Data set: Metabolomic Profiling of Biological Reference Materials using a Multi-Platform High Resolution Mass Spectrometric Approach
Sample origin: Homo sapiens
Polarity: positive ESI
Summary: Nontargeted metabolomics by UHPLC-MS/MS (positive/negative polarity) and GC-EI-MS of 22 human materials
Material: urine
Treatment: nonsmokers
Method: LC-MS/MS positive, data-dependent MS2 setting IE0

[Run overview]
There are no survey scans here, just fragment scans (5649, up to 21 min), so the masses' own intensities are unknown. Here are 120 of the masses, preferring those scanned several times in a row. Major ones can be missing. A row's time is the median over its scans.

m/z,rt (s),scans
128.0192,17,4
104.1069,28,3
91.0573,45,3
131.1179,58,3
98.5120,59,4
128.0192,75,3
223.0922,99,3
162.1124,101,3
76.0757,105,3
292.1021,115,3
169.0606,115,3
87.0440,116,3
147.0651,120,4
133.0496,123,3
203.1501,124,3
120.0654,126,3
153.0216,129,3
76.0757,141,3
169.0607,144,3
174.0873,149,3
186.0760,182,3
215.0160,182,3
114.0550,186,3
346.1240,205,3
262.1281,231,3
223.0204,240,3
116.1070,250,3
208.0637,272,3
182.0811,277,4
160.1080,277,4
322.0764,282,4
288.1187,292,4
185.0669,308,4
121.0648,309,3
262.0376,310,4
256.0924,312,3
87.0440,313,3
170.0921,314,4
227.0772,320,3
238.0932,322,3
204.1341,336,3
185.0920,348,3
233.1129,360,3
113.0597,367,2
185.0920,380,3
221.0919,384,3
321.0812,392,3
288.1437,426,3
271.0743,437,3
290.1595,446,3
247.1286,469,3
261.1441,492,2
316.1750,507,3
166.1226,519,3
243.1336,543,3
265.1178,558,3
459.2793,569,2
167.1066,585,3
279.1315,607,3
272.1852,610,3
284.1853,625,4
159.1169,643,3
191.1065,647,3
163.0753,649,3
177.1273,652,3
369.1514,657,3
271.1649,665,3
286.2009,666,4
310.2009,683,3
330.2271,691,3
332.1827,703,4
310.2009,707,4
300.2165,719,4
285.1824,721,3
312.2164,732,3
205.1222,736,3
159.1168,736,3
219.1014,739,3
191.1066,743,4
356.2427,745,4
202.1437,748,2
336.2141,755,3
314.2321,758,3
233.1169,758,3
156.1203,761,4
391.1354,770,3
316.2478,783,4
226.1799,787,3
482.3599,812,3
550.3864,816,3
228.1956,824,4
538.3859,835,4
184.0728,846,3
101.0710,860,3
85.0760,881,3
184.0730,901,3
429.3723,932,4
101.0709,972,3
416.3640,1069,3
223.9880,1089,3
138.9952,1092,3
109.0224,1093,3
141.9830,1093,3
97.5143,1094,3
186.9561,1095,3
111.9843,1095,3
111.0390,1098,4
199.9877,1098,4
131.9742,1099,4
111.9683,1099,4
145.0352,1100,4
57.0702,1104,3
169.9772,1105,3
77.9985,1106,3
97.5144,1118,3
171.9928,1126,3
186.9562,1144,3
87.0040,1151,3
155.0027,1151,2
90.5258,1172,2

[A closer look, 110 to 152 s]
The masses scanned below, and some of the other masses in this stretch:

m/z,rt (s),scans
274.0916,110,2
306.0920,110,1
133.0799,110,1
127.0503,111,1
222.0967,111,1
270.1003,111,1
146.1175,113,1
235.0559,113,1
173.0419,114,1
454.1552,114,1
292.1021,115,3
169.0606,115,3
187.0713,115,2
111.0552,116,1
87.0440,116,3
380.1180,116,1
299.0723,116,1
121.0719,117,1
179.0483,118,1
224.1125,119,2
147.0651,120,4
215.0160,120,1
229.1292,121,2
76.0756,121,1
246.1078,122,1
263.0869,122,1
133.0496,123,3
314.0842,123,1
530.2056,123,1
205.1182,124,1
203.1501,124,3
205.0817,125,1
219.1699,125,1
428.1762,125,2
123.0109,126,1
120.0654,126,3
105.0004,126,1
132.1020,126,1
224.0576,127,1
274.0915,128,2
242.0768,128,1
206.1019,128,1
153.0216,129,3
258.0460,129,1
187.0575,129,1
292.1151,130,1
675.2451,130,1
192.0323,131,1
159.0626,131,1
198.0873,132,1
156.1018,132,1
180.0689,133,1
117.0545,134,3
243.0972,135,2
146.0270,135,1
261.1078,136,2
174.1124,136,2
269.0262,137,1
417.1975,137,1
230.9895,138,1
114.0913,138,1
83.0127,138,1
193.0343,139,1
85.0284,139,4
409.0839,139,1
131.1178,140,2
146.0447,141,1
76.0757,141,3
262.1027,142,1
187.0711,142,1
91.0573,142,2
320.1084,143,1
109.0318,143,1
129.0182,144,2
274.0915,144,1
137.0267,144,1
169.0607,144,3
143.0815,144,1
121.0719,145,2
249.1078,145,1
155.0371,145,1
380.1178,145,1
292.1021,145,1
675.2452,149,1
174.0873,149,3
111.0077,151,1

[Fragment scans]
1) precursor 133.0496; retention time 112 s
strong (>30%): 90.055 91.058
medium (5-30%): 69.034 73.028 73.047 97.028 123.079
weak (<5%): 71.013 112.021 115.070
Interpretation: Best ion formula, uncertain: C5H9O4+. Some main peaks are unassigned, so the spectrum may be mixed.

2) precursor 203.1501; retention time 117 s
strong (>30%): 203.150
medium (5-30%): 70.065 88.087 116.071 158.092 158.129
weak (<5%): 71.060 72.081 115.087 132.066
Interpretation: Tentatively Symmetric dimethylarginine, CN=C(NC)NCCCC(N)C(=O)O (C8H18N4O2, [M+H]+). Class: Carboxylic acids and derivatives.
Candidates for C8H18N4O2 [M+H]+, with the chance of each: 53% Symmetric dimethylarginine, CN=C(NC)NCCCC(N)C(=O)O | 12% N,N-dimethylarginine, [H]N=C(NCCCC(N)C(=O)O)N(C)C | 35% not listed
Annotated peaks: 70.065 C4H8N+ | 71.060 C3H7N2+ | 72.081 C4H10N+ | 88.087 C3H10N3+ | 115.087 C5H11N2O+ | 116.071 C5H10NO2+ | 158.092 C6H12N3O2+ | 158.129 C7H16N3O+ | 203.150 C8H19N4O2+ (precursor)

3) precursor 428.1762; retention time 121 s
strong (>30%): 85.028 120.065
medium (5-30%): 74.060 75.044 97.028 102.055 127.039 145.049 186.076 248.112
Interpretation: Composition C16H30NO12+; not identified further. Class: Organooxygen compounds.
Annotated peaks: 74.060 C3H8NO+ | 75.044 C3H7O2+ | 85.028 C4H5O2+ | 97.028 C5H5O2+ | 102.055 C4H8NO2+ | 120.065 C4H10NO3+ | 127.039 C6H7O3+ | 145.049 C6H9O4+ | 186.076 C8H12NO4+

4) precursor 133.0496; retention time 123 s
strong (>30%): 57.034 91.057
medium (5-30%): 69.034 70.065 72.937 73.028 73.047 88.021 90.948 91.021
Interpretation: Precursor loses C2H4O2 to 73.028, CH2O2 + H2O to 69.034. By mass alone: 73.028 C3H5O2+, 70.065 C4H8N+, 69.034 C4H5O+, 57.034 C3H5O+.

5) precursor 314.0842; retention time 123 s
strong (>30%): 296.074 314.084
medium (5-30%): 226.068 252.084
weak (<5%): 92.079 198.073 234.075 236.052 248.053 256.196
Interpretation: Composition C11H17NNaO8+; not identified further.
Annotated peaks: 198.073 C7H13NNaO4+ | 226.068 C8H13NNaO5+ | 234.075 C10H13NNaO4+ | 236.052 C9H11NNaO5+ | 252.084 C10H15NNaO5+ | 296.074 C11H15NNaO7+ | 314.084 C11H17NNaO8+ (precursor)

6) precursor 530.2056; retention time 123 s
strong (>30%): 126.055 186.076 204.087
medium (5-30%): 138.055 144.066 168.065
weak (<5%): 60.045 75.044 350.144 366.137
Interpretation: C20H36NO15+; most likely C20H35NO15 as [M+H]+. No structure assigned. Class: Organooxygen compounds.
Candidates for C20H35NO15 [M+H]+, with the chance of each: 21% Glycan A-Trisaccharide, CC(=O)NC1C(OC2C(O)C(CO)OC(O)C2OC2OC(C)C(O)C(O)C2O)OC(CO)C(O)C1O | 10% globo-H, CC(=O)NC1C(O)OC(CO)C(O)C1OC1OC(CO)C(O)C(O)C1OC1OC(C)C(O)C(O)C1O | 5% Glycan Le-X Trisaccharide, CC(=O)NC1C(O)OC(CO)C(OC2OC(CO)C(O)C(O)C2O)C1OC1OC(C)C(O)C(O)C1O | 4% Glycan Le-A Trisaccharide, CC(=O)NC1C(O)OC(CO)C(OC2OC(C)C(O)C(O)C2O)C1OC1OC(CO)C(O)C(O)C1O | 60% not listed
Annotated peaks: 60.045 C2H6NO+ | 126.055 C6H8NO2+ | 138.055 C7H8NO2+ | 144.066 C6H10NO3+ | 168.065 C8H10NO3+ | 186.076 C8H12NO4+ | 204.087 C8H14NO5+

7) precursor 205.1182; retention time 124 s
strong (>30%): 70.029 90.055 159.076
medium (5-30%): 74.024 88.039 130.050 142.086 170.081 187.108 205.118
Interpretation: C8H17N2O4+; most likely C8H16N2O4 as [M+H]+. No structure assigned.
Annotated peaks: 70.029 C3H4NO+ | 74.024 C2H4NO2+ | 88.039 C3H6NO2+ | 90.055 C3H8NO2+ | 130.050 C5H8NO3+ | 142.086 C7H12NO2+ | 159.076 C6H11N2O3+ | 170.081 C8H12NO3+ | 187.108 C8H15N2O3+ | 205.118 C8H17N2O4+ (precursor)

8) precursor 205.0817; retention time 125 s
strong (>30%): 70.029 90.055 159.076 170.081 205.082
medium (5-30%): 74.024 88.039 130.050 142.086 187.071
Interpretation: C7H13N2O5+; most likely C7H12N2O5 as [M+H]+. No structure assigned.
Candidates for C7H12N2O5 [M+H]+, with the chance of each: 35% beta-aspartyl-alanine, CC(NC(=O)CC(N)C(=O)O)C(=O)O | 7% aspartylalanine, CC(NC(=O)C(N)CC(=O)O)C(=O)O | 58% not listed
Annotated peaks: 70.029 C3H4NO+ | 74.024 C2H4NO2+ | 88.039 C3H6NO2+ | 90.055 C3H8NO2+ | 130.050 C5H8NO3+ | 159.076 C6H11N2O3+ | 187.071 C7H11N2O4+ | 205.082 C7H13N2O5+ (precursor)

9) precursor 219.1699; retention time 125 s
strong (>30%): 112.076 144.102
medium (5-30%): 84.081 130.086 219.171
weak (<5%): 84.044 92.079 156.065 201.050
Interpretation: Composition C10H23N2O3+; not identified further.
Annotated peaks: 84.081 C5H10N+ | 112.076 C6H10NO+ | 130.086 C6H12NO2+ | 144.102 C7H14NO2+ | 219.171 C10H23N2O3+ (precursor)

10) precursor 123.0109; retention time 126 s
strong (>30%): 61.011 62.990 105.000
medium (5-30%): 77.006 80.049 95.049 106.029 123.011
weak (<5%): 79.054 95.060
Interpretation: C3H7O3S+; most likely C3H6O3S as [M+H]+. No structure assigned.
Annotated peaks: 61.011 C2H5S+ | 62.990 CH3OS+ | 77.006 C2H5OS+ | 105.000 C3H5O2S+ | 123.011 C3H7O3S+ (precursor)

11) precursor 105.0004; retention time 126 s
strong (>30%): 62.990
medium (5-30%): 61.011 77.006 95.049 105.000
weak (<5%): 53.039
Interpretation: Comes out with scan 10, and the two masses fit one molecule, C3H6O3S, as [M+H]+ there and [M+H-H2O]+ here. So this ion is probably C3H5O2S+.
Annotated peaks: 61.011 C2H5S+ | 62.990 CH3OS+ | 77.006 C2H5OS+ | 105.000 C3H5O2S+ (precursor)

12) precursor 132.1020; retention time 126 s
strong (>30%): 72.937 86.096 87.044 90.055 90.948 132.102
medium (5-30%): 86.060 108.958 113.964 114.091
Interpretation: C6H14NO2+; most likely C6H13NO2 as [M+H]+. No structure assigned. A better scan would help confirm this.
Annotated peaks: 86.060 C4H8NO+ | 86.096 C5H12N+ | 87.044 C4H7O2+ | 90.055 C3H8NO2+ | 114.091 C6H12NO+ | 132.102 C6H14NO2+ (precursor)

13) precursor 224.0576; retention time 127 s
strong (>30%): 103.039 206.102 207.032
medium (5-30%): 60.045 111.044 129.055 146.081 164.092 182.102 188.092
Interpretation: Precursor loses NH3 to 207.032. By mass alone: 164.092 C6H14NO4+, 146.081 C6H12NO3+, 129.055 C6H9O3+, 103.039 C4H7O3+, 60.045 C2H6NO+.

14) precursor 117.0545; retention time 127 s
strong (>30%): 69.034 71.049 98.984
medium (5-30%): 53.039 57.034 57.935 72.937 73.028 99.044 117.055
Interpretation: Composition C5H9O3+; not identified further.
Annotated peaks: 53.039 C4H5+ | 57.034 C3H5O+ | 69.034 C4H5O+ | 71.049 C4H7O+ | 73.028 C3H5O2+ | 99.044 C5H7O2+ | 117.055 C5H9O3+ (precursor)

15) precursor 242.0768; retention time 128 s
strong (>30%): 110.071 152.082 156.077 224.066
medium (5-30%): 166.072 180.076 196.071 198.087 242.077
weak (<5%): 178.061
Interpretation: C9H12N3O5+; most likely C9H11N3O5 as [M+H]+. No structure assigned.
Candidates for C9H11N3O5 [M+H]+, with the chance of each: 22% O=C(O)CC(=O)NC(Cc1cnc[nH]1)C(=O)O (in silico) | 78% not listed
Annotated peaks: 110.071 C5H8N3+ | 152.082 C7H10N3O+ | 156.077 C6H10N3O2+ | 178.061 C8H8N3O2+ | 180.076 C8H10N3O2+ | 196.071 C8H10N3O3+ | 198.087 C8H12N3O3+ | 224.066 C9H10N3O4+ | 242.077 C9H12N3O5+ (precursor)

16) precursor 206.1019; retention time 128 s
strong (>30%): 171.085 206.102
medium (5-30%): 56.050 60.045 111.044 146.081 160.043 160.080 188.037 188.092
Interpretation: Composition C8H16NO5+; not identified further. A better scan would help confirm this.
Candidates, with the chance of each: 10% N-(1,3,4,5,6-pentahydroxyhexan-2-yl)acetamide, CC(=O)NC(CO)C(O)C(O)C(O)CO as [M+H-H2O]+ | 8% 1-Deoxy-N-acetylglucosamine, CC(=O)NC1COC(CO)C(O)C1O as [M+H]+ | 82% not listed
Annotated peaks: 56.050 C3H6N+ | 60.045 C2H6NO+ | 111.044 C6H7O2+ | 146.081 C6H12NO3+ | 188.092 C8H14NO4+ | 206.102 C8H16NO5+ (precursor)

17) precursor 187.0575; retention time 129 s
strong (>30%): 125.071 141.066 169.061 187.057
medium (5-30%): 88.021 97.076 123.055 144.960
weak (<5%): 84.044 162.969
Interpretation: By mass alone: 141.066 C6H9N2O2+, 123.055 C6H7N2O+.

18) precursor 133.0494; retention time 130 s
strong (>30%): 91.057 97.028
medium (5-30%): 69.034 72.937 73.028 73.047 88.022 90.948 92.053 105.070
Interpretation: Best ion formula, uncertain: C5H9O4+. Some main peaks are unassigned, so the spectrum may be mixed.

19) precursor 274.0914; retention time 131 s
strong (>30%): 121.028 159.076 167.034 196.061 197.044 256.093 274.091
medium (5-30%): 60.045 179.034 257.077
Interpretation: Tentatively N-acetylneuraminate, CC(=O)NC1C(O)CC(O)(C(=O)O)OC1C(O)C(O)CO (C11H19NO9, [M+H-2H2O]+).
Candidates, with the chance of each: 58% N-acetylneuraminate, CC(=O)NC1C(O)CC(O)(C(=O)O)OC1C(O)C(O)CO as [M+H-2H2O]+ | 18% 5-N-Acetyl-2-deoxy-2,3-didehydro-neuraminic acid, CC(=O)NC1C(O)C=C(C(=O)O)OC1C(O)C(O)CO as [M+H-H2O]+ | 4% CC(=O)NC1C2CC(O)(OC1C(O)C(O)CO)C(=O)O2 as [M+H-H2O]+ | 20% not listed
Annotated peaks: 60.045 C2H6NO+ | 121.028 C7H5O2+ | 167.034 C8H7O4+ | 179.034 C9H7O4+ | 196.061 C9H10NO4+ | 197.044 C9H9O5+ | 274.091 C11H16NO7+ (precursor)

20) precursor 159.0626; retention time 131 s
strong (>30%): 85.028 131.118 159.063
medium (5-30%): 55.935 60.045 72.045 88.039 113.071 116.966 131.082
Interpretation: By mass alone: 113.071 C5H9N2O+, 88.039 C3H6NO2+, 85.028 C4H5O2+.

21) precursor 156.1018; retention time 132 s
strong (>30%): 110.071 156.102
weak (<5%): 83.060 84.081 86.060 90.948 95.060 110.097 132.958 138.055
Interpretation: Composition C8H14NO2+; not identified further. Another ion of the same compound would help confirm this.

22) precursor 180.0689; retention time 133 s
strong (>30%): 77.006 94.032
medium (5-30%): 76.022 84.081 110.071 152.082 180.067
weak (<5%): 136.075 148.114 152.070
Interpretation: Formula candidates: C6H14NO3S+ 0.88. If right, neutral C6H13NO3S, [M+H]+. Under C6H14NO3S+: assigned product ions: 94.032 C2H8NOS+, 84.081 C5H10N+, 77.006 C2H5OS+, 76.022 C2H6NS+.

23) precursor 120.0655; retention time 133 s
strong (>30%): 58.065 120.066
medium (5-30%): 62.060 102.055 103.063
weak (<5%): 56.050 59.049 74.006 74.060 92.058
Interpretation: Composition C4H10NO3+; not identified further.
Annotated peaks: 58.065 C3H8N+ | 59.049 C3H7O+ | 62.060 C2H8NO+ | 74.060 C3H8NO+ | 102.055 C4H8NO2+ | 120.066 C4H10NO3+ (precursor)

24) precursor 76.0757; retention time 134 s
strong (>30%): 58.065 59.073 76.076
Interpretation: Likely Trimethylamine N-oxide, C[N+](C)(C)[O-] (C3H9NO, [M+H]+). Class: Organonitrogen compounds.
Candidates for C3H9NO [M+H]+, with the chance of each: 90% Trimethylamine N-oxide, C[N+](C)(C)[O-] | 10% not listed
Annotated peaks: 58.065 C3H8N+ | 76.076 C3H10NO+ (precursor)

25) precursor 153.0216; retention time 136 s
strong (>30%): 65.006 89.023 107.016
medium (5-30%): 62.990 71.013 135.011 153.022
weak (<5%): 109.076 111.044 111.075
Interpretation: C4H9O4S+; most likely C4H8O4S as [M+H]+. No structure assigned.
Candidates for C4H8O4S [M+H]+, with the chance of each: 20% 2-hydroxy-3-methylsulfinylpropanoic acid, C[S+]([O-])CC(O)C(=O)O (in silico) | 5% 3-Hydroxy-3-(methyl-sulphinyl)-propanoic acid, C[S+]([O-])C(O)CC(=O)O | 75% not listed
Annotated peaks: 62.990 CH3OS+ | 65.006 CH5OS+ | 71.013 C3H3O2+ | 89.023 C3H5O3+ | 107.016 C3H7O2S+ | 135.011 C4H7O3S+ | 153.022 C4H9O4S+ (precursor)

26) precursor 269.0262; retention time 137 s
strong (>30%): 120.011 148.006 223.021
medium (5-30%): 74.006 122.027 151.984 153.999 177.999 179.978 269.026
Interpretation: C7H13N2O5S2+; most likely C7H12N2O5S2 as [M+H]+. No structure assigned.
Candidates for C7H12N2O5S2 [M+H]+, with the chance of each: 16% NC(CSSCC(NC=O)C(=O)O)C(=O)O (in silico) | 84% not listed
Annotated peaks: 74.006 C2H4NS+ | 120.011 C3H6NO2S+ | 122.027 C3H8NO2S+ | 148.006 C4H6NO3S+ | 151.984 C3H6NO2S2+ | 153.999 C3H8NO2S2+ | 177.999 C5H8NO2S2+ | 179.978 C4H6NO3S2+ | 223.021 C6H11N2O3S2+ | 269.026 C7H13N2O5S2+ (precursor)

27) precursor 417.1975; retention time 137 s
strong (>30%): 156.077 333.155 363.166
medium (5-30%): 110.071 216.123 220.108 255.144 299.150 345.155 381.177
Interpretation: C17H29N4O8+; most likely C17H28N4O8 as [M+H]+. No structure assigned.
Candidates for C17H28N4O8 [M+H]+, with the chance of each: 9% CC(C)C(NCC(=O)C(O)C(O)C(O)CO)C(=O)NC(Cc1cnc[nH]1)C(=O)O (in silico) | 8% CC(C)C(NCC1(O)OCC(O)C(O)C1O)C(=O)NC(Cc1cnc[nH]1)C(=O)O | 6% CC(C)C(NCC1(O)OC(CO)C(O)C1O)C(=O)NC(Cc1cnc[nH]1)C(=O)O | 77% not listed
Annotated peaks: 110.071 C5H8N3+ | 156.077 C6H10N3O2+ | 216.123 C10H18NO4+ | 220.108 C11H14N3O2+ | 255.144 C11H19N4O3+ | 363.166 C17H23N4O5+ | 381.177 C17H25N4O6+

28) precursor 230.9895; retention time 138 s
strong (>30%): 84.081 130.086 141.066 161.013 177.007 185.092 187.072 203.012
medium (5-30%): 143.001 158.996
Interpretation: No annotation.

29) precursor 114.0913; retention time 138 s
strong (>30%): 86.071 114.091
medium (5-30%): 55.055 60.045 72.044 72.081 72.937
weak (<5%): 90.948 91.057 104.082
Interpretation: Best ion formula, uncertain: C6H12NO+.
Annotated peaks: 55.055 C4H7+ | 60.045 C2H6NO+ | 72.044 C3H6NO+ | 72.081 C4H10N+ | 114.091 C6H12NO+ (precursor)

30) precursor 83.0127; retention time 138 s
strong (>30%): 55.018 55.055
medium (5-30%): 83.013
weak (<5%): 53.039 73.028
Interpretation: Composition C4H3O2+; not identified further.
Candidates, with the chance of each: 22% Succinic acid, O=C(O)CCC(=O)O as [M+H-2H2O]+ | 6% Succinic anhydride, O=C1CCC(=O)O1 as [M+H-H2O]+ | 72% not listed
Annotated peaks: 55.018 C3H3O+ | 83.013 C4H3O2+ (precursor)

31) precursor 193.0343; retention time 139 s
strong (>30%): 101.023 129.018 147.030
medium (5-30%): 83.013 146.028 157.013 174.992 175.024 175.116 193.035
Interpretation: Best ion formula, uncertain: C6H9O7+. Another ion of the same compound would help confirm this.
Annotated peaks: 83.013 C4H3O2+ | 101.023 C4H5O3+ | 129.018 C5H5O4+ | 157.013 C6H5O5+ | 175.024 C6H7O6+ | 193.035 C6H9O7+ (precursor)

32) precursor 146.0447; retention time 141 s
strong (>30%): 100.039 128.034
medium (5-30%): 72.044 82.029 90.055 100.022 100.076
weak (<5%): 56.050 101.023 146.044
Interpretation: Composition C5H8NO4+; not identified further.
Annotated peaks: 72.044 C3H6NO+ | 82.029 C4H4NO+ | 90.055 C3H8NO2+ | 100.039 C4H6NO2+ | 128.034 C5H6NO3+ | 146.044 C5H8NO4+ (precursor)

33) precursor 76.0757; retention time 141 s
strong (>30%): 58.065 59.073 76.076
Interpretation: Tentatively Trimethylamine N-oxide, C[N+](C)(C)[O-] (C3H9NO, [M+H]+). Class: Organonitrogen compounds.
Candidates for C3H9NO [M+H]+, with the chance of each: 64% Trimethylamine N-oxide, C[N+](C)(C)[O-] | 36% not listed
Annotated peaks: 58.065 C3H8N+ | 76.076 C3H10NO+ (precursor)

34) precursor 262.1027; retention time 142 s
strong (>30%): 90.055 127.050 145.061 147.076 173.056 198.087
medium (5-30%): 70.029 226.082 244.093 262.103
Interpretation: C9H16N3O6+; most likely C9H15N3O6 as [M+H]+. No structure assigned.
Candidates for C9H15N3O6 [M+H]+, with the chance of each: 7% CC(NC(=O)CNC(=O)CC(N)C(=O)O)C(=O)O (in silico) | 5% Asp-Gly-Ala, CC(NC(=O)CNC(=O)C(N)CC(=O)O)C(=O)O | 88% not listed
Annotated peaks: 70.029 C3H4NO+ | 90.055 C3H8NO2+ | 127.050 C5H7N2O2+ | 145.061 C5H9N2O3+ | 147.076 C5H11N2O3+ | 173.056 C6H9N2O4+ | 198.087 C8H12N3O3+ | 226.082 C9H12N3O4+ | 244.093 C9H14N3O5+ | 262.103 C9H16N3O6+ (precursor)

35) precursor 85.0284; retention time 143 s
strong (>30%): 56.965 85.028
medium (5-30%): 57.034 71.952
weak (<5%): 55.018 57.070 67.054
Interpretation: C4H5O2+; most likely C4H4O2 as [M+H]+. No structure assigned.

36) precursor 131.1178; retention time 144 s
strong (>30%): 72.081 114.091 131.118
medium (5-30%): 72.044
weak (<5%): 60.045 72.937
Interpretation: Best structure, with high confidence: N-acetylputrescine, CC(=O)NCCCCN (C6H14N2O, [M+H]+).
Candidates for C6H14N2O [M+H]+, with the chance of each: 99% N-acetylputrescine, CC(=O)NCCCCN | 1% not listed
Annotated peaks: 72.044 C3H6NO+ | 72.081 C4H10N+ | 114.091 C6H12NO+ | 131.118 C6H15N2O+ (precursor)

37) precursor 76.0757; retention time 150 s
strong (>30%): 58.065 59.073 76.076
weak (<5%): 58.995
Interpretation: Tentatively Trimethylamine N-oxide, C[N+](C)(C)[O-] (C3H9NO, [M+H]+).
Candidates for C3H9NO [M+H]+, with the chance of each: 64% Trimethylamine N-oxide, C[N+](C)(C)[O-] | 36% not listed
Annotated peaks: 58.065 C3H8N+ | 76.076 C3H10NO+ (precursor)

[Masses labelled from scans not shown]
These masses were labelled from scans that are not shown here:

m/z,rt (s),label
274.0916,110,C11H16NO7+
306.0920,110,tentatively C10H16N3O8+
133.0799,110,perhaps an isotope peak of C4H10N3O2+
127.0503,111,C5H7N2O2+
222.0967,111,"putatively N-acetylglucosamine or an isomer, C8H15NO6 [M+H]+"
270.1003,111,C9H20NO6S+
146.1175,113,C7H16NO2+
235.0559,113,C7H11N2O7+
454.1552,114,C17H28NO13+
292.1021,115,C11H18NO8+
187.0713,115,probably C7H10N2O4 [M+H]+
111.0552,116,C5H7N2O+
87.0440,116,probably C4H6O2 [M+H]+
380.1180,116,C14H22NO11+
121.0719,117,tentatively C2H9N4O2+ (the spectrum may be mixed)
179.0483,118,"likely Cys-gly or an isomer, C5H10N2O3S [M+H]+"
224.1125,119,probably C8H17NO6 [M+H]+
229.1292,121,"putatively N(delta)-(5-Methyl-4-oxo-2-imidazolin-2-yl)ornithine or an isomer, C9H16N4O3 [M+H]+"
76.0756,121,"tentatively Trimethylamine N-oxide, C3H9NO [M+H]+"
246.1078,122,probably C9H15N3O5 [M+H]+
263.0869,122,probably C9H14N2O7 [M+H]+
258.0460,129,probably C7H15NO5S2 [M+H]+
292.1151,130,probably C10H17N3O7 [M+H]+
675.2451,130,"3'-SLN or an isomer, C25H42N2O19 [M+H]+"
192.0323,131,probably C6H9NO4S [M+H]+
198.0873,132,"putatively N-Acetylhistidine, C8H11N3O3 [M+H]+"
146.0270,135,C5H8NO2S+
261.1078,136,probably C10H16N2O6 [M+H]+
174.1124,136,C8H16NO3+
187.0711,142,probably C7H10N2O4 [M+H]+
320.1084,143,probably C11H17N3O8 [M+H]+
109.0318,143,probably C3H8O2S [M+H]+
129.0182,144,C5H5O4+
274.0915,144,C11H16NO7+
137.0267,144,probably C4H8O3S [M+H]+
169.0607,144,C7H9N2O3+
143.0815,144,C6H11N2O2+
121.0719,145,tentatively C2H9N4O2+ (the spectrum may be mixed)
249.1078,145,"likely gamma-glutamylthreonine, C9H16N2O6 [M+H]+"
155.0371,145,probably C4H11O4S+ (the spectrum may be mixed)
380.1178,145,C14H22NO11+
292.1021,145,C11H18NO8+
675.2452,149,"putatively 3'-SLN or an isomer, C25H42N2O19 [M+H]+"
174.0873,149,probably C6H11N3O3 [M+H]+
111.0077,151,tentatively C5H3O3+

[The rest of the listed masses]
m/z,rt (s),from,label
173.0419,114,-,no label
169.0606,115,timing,probably [M+H-H2O]+ of the molecule that gives 187.0713 (C7H10N2O4)
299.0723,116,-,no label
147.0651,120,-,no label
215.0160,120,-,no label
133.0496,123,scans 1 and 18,tentatively C5H9O4+ (the spectrum may be mixed)
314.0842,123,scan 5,C11H17NNaO8+
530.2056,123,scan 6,probably C20H35NO15 [M+H]+
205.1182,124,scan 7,probably C8H16N2O4 [M+H]+
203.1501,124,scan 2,"tentatively Symmetric dimethylarginine, C8H18N4O2 [M+H]+"
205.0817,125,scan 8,probably C7H12N2O5 [M+H]+
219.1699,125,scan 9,C10H23N2O3+
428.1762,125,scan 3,C16H30NO12+
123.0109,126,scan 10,probably C3H6O3S [M+H]+
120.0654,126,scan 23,C4H10NO3+
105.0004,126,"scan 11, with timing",probably [M+H-H2O]+ of the molecule that gives 123.0109 (C3H6O3S)
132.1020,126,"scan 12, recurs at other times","probably C6H13NO2 [M+H]+ (perhaps background, or a peak's tail)"
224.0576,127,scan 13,no label
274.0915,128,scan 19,"tentatively N-acetylneuraminate, C11H19NO9 [M+H-2H2O]+"
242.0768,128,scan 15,probably C9H11N3O5 [M+H]+
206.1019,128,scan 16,probably C8H16NO5+
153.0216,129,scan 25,probably C4H8O4S [M+H]+
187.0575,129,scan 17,no label
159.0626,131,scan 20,no label
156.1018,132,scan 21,probably C8H14NO2+
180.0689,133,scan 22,no label
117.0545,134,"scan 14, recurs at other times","C5H9O3+ (perhaps background, or a peak's tail)"
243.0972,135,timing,probably [M+H-H2O]+ of the molecule that gives 261.1078 (C10H16N2O6)
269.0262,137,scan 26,probably C7H12N2O5S2 [M+H]+
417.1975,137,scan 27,probably C17H28N4O8 [M+H]+
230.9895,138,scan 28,no label
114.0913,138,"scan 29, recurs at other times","tentatively C6H12NO+ (perhaps background, or a peak's tail)"
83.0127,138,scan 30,C4H3O2+
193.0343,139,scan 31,tentatively C6H9O7+
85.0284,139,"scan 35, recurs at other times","probably C4H4O2 [M+H]+ (perhaps background, or a peak's tail)"
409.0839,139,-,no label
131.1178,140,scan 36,"N-acetylputrescine, C6H14N2O [M+H]+"
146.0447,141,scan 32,C5H8NO4+
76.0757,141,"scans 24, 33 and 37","likely Trimethylamine N-oxide, C3H9NO [M+H]+"
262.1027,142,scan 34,probably C9H15N3O6 [M+H]+
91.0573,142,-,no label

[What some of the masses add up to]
- At 115 s, 2 masses probably come from one molecule, C7H10N2O4: 187.0713 [M+H]+ and 169.0606 [M+H-H2O]+.
- At 126 s, 2 masses probably come from one molecule, C3H6O3S: 123.0109 [M+H]+ and 105.0004 [M+H-H2O]+.
- At 136 s, 2 masses probably come from one molecule, C10H16N2O6: 261.1078 [M+H]+ and 243.0972 [M+H-H2O]+.